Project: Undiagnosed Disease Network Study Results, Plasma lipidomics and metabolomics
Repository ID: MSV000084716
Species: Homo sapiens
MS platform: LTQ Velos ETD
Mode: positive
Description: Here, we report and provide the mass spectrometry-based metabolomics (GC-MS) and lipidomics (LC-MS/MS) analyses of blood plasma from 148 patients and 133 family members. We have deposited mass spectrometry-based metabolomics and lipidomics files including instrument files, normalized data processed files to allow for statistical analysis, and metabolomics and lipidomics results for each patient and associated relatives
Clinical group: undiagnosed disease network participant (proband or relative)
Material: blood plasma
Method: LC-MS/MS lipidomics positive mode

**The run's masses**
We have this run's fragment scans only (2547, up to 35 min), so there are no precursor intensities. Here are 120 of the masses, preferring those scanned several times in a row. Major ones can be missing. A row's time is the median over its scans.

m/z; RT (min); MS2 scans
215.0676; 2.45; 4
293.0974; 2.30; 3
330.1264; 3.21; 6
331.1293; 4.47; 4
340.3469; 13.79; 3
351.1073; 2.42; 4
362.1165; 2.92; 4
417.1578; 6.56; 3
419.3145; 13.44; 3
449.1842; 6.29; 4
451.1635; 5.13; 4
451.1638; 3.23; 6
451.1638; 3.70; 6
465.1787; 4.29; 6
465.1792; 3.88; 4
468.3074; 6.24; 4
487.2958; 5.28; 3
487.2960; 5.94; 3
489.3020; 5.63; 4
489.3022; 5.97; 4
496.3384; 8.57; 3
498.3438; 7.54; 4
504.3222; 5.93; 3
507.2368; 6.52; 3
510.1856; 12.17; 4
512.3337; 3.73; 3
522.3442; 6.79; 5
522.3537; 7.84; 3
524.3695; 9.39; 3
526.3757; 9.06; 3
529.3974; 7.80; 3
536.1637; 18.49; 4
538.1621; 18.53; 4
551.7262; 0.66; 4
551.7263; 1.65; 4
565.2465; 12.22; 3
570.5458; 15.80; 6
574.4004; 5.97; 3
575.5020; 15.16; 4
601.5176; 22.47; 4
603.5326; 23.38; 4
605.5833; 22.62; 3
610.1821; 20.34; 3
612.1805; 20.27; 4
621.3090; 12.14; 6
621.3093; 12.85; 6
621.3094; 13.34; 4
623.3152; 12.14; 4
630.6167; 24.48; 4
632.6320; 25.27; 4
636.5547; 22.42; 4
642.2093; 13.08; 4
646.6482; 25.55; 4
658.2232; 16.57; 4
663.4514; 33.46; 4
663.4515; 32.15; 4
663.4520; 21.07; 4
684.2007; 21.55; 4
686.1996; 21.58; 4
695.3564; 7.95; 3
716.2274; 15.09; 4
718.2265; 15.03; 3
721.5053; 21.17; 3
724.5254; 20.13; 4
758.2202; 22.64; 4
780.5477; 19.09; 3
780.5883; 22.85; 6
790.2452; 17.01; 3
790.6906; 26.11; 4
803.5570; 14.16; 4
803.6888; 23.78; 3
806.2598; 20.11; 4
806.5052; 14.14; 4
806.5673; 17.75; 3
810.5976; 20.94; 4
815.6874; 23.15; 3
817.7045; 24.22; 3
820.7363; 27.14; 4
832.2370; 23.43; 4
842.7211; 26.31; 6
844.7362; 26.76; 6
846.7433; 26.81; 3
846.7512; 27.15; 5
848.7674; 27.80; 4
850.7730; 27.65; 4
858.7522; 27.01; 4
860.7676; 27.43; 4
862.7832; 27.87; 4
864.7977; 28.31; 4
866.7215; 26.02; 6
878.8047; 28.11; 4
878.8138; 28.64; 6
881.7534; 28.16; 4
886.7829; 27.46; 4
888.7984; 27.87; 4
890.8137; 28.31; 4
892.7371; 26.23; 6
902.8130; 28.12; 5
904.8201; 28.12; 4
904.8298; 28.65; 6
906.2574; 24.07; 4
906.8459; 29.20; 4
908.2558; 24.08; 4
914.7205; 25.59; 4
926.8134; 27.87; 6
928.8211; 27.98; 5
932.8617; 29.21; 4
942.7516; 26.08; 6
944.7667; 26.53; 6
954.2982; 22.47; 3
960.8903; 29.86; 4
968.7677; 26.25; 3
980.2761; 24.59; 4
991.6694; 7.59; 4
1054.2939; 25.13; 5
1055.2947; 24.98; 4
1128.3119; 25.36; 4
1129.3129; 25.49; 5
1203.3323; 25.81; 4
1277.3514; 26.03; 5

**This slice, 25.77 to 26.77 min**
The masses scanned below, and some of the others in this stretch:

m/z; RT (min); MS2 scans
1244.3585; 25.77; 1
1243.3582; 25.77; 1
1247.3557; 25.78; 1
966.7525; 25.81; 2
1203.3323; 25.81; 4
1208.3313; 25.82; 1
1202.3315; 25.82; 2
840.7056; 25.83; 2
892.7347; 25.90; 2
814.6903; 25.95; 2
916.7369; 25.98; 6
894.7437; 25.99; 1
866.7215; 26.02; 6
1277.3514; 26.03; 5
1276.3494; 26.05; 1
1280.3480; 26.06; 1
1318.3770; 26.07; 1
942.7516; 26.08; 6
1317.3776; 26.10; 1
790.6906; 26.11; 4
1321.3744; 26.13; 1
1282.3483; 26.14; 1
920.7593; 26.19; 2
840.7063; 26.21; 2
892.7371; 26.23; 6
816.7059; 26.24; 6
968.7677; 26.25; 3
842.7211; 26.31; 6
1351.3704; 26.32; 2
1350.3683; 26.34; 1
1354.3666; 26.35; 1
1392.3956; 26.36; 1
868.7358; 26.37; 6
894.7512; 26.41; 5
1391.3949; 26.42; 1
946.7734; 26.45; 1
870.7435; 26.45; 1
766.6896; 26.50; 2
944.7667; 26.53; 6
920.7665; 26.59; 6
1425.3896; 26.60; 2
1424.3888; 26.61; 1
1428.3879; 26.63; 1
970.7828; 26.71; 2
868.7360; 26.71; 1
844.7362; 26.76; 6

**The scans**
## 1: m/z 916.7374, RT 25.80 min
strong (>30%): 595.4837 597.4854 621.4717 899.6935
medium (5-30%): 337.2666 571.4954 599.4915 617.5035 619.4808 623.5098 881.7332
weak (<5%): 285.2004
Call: The ion is C59H98NO6+.

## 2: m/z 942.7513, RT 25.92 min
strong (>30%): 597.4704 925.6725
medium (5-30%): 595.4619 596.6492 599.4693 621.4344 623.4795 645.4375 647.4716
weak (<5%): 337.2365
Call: Tentative composition C61H100NO6+.

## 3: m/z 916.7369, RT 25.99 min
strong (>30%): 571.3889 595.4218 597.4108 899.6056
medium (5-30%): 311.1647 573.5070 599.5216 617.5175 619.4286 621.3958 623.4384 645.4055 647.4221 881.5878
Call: Tentative composition C59H98NO6+.

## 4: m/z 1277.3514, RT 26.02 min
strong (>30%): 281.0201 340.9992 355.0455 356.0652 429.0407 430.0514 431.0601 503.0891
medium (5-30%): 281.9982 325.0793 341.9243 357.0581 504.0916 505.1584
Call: Likely siloxane background ion. This scan alone may not settle the call.

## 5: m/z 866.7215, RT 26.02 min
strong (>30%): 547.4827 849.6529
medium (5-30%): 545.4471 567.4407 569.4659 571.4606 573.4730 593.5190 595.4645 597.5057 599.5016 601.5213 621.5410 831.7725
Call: The ion is C55H96NO6+.

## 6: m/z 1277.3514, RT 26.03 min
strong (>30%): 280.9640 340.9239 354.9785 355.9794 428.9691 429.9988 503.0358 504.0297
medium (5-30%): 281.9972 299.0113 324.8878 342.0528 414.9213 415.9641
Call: Likely siloxane background ion. This scan alone may not settle the call.

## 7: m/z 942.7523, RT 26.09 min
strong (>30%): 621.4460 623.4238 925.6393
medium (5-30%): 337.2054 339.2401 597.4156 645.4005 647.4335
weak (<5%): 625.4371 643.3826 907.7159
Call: Tentative composition C61H100NO6+.

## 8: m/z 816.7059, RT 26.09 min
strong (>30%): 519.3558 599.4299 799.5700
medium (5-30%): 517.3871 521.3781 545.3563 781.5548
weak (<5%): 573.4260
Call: Tentative composition C51H94NO6+. This scan alone may not settle the call. Much of the strong signal is not assigned to this ion.

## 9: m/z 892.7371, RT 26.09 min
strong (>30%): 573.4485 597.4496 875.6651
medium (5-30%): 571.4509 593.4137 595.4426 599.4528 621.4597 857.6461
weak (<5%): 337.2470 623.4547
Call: Tentative composition C57H98NO6+. This scan alone may not settle the call. Much of the strong signal is not assigned to this ion.

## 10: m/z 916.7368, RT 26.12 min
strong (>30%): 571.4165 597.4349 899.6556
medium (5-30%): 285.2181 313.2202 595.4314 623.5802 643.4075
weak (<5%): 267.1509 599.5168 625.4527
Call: Tentative composition C59H98NO6+.

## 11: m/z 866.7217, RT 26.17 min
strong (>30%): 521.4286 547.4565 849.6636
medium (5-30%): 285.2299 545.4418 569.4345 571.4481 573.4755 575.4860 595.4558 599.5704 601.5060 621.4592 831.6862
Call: Tentative composition C55H96NO6+. Much of the strong signal is not assigned to this ion.

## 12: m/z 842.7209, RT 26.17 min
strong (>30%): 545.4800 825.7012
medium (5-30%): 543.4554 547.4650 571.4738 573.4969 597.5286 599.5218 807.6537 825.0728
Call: Tentative composition C53H96NO6+.

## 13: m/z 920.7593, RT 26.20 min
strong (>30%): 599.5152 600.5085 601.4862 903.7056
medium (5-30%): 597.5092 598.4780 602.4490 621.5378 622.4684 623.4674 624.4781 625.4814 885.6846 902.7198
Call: Tentative composition C59H100NO6+. What was isolated is the M+2 isotope of that ion.

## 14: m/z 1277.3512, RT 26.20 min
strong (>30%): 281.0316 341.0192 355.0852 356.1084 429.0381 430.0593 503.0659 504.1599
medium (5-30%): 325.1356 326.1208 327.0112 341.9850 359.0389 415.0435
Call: Likely siloxane background ion. This scan alone may not settle the call.

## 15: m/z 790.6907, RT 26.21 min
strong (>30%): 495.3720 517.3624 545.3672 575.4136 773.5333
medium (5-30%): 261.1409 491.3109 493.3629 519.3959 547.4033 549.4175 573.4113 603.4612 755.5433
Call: The ion is C49H92NO6+. This scan alone may not settle the call. Much of the strong signal is not assigned to this ion.

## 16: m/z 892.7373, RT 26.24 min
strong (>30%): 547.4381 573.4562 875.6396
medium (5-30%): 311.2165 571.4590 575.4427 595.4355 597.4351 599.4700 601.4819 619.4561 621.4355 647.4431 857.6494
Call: Tentative composition C57H98NO6+.

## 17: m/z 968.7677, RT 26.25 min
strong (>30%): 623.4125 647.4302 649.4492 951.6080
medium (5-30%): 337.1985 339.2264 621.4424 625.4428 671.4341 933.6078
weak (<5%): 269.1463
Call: Tentative composition C63H102NO6+.

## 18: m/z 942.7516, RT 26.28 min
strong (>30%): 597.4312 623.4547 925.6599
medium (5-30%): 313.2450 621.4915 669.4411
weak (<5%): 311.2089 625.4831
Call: Tentative composition C61H100NO6+.
Peak formulas, by exact mass: 597.4312 C41H57O3+; 623.4547 C39H61NO5+•; 625.4831 C40H65O5+

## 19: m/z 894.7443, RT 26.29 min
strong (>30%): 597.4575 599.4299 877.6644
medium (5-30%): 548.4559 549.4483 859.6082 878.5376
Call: Tentative composition C57H98NO6+. What was isolated is the M+2 isotope of that ion.

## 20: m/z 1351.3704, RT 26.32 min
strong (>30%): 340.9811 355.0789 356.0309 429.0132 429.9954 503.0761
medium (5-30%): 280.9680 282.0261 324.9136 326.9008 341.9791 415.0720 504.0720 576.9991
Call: Likely siloxane background ion. This scan alone may not settle the call.

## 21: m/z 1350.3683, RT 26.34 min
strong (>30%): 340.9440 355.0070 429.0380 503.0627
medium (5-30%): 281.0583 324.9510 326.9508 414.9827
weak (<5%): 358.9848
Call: Likely siloxane background ion. This scan alone may not settle the call.

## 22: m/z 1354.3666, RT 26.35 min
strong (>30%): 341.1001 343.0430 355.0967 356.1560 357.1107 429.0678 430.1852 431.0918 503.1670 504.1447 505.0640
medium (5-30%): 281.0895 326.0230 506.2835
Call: Likely siloxane background ion. This scan alone may not settle the call.

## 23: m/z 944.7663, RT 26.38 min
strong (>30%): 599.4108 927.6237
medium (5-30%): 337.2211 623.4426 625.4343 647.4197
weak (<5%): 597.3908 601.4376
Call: Tentative composition C61H102NO6+. Much of the strong signal is not assigned to this ion.

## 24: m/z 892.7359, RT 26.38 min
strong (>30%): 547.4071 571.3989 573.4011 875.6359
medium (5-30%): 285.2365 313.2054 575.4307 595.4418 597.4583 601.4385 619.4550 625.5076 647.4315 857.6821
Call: Tentative composition C57H98NO6+.

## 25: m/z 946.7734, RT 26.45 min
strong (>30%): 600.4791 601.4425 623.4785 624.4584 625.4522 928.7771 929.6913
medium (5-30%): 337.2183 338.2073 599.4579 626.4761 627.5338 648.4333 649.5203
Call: Tentative composition C61H102NO6+. What was isolated is the M+2 isotope of that ion.

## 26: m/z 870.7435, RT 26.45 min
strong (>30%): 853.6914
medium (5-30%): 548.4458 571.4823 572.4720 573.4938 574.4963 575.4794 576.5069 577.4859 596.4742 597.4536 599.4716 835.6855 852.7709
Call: Tentative composition C55H98NO6+. What was isolated is the M+2 isotope of that ion.

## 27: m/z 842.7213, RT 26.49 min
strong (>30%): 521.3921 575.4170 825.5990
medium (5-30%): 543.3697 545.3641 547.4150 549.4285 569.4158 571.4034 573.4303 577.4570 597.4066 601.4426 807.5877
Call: Tentative composition C53H96NO6+. Much of the strong signal is not assigned to this ion.

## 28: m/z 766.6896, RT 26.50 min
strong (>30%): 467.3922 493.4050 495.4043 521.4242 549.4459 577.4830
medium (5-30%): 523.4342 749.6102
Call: Tentative composition C47H92NO6+. Much of the strong signal is not assigned to this ion.

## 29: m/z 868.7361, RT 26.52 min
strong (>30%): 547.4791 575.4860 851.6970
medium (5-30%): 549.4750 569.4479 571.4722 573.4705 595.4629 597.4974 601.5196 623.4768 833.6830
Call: The ion is C55H98NO6+.

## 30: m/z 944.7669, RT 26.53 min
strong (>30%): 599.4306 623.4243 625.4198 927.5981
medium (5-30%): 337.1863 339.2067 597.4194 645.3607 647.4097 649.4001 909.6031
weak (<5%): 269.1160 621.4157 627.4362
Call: Tentative composition C61H102NO6+. This scan alone may not settle the call. Much of the strong signal is not assigned to this ion.

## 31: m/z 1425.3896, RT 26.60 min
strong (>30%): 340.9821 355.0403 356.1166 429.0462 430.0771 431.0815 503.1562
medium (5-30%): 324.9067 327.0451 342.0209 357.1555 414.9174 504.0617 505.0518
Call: Likely siloxane background ion. This scan alone may not settle the call.

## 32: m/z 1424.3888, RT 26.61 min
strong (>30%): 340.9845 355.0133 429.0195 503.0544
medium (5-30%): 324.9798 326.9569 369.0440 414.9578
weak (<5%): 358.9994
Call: Likely siloxane background ion. This scan alone may not settle the call.

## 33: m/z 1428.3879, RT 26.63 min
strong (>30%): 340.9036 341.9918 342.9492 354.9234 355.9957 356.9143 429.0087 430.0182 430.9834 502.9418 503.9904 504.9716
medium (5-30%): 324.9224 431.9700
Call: Likely siloxane background ion. This scan alone may not settle the call.

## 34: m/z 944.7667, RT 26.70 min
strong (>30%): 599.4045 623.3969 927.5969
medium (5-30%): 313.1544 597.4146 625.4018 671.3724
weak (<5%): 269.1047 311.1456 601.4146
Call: Tentative composition C61H102NO6+. Much of the strong signal is not assigned to this ion.

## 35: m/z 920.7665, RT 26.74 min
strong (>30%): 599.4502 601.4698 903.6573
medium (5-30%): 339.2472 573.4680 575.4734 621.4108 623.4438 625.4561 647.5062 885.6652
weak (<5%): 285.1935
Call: Tentative composition C59H102NO6+.

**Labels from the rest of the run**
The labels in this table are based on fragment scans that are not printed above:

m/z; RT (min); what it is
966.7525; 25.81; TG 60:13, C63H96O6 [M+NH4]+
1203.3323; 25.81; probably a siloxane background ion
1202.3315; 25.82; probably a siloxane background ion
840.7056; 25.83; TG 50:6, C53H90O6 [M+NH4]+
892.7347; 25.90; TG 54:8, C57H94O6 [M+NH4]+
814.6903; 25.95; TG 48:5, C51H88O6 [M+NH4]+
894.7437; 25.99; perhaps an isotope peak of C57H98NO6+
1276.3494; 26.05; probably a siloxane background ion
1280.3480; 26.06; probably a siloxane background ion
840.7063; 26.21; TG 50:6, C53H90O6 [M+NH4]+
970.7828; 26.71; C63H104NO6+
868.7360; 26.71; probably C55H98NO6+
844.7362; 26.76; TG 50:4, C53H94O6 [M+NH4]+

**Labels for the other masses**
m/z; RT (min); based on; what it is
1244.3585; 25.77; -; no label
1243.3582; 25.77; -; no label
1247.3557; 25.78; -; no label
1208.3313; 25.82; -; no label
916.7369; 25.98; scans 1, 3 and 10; probably C59H98NO6+
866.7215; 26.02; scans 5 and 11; probably C55H96NO6+
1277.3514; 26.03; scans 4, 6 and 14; probably a siloxane background ion
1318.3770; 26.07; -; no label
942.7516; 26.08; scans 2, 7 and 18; tentatively C61H100NO6+
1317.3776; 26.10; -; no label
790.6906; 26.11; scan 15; probably C49H92NO6+ (the spectrum may be mixed)
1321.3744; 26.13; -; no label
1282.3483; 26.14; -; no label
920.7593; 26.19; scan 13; perhaps an isotope peak of C59H100NO6+
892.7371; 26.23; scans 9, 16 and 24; tentatively C57H98NO6+ (the spectrum may be mixed)
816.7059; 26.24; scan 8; tentatively C51H94NO6+ (the spectrum may be mixed)
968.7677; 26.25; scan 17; tentatively C63H102NO6+
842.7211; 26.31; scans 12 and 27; tentatively C53H96NO6+
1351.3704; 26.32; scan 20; probably a siloxane background ion
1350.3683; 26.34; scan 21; probably a siloxane background ion
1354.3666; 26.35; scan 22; probably a siloxane background ion
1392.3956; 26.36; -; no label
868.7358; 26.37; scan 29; probably C55H98NO6+
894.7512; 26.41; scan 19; perhaps an isotope peak of C57H98NO6+
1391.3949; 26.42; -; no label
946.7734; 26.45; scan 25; perhaps an isotope peak of C61H102NO6+
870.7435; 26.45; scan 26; perhaps an isotope peak of C55H98NO6+
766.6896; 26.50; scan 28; tentatively C47H92NO6+ (the spectrum may be mixed)
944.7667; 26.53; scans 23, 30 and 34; tentatively C61H102NO6+ (the spectrum may be mixed)
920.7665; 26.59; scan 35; tentatively C59H102NO6+
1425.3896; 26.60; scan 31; probably a siloxane background ion
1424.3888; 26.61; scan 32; probably a siloxane background ion
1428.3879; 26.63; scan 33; probably a siloxane background ion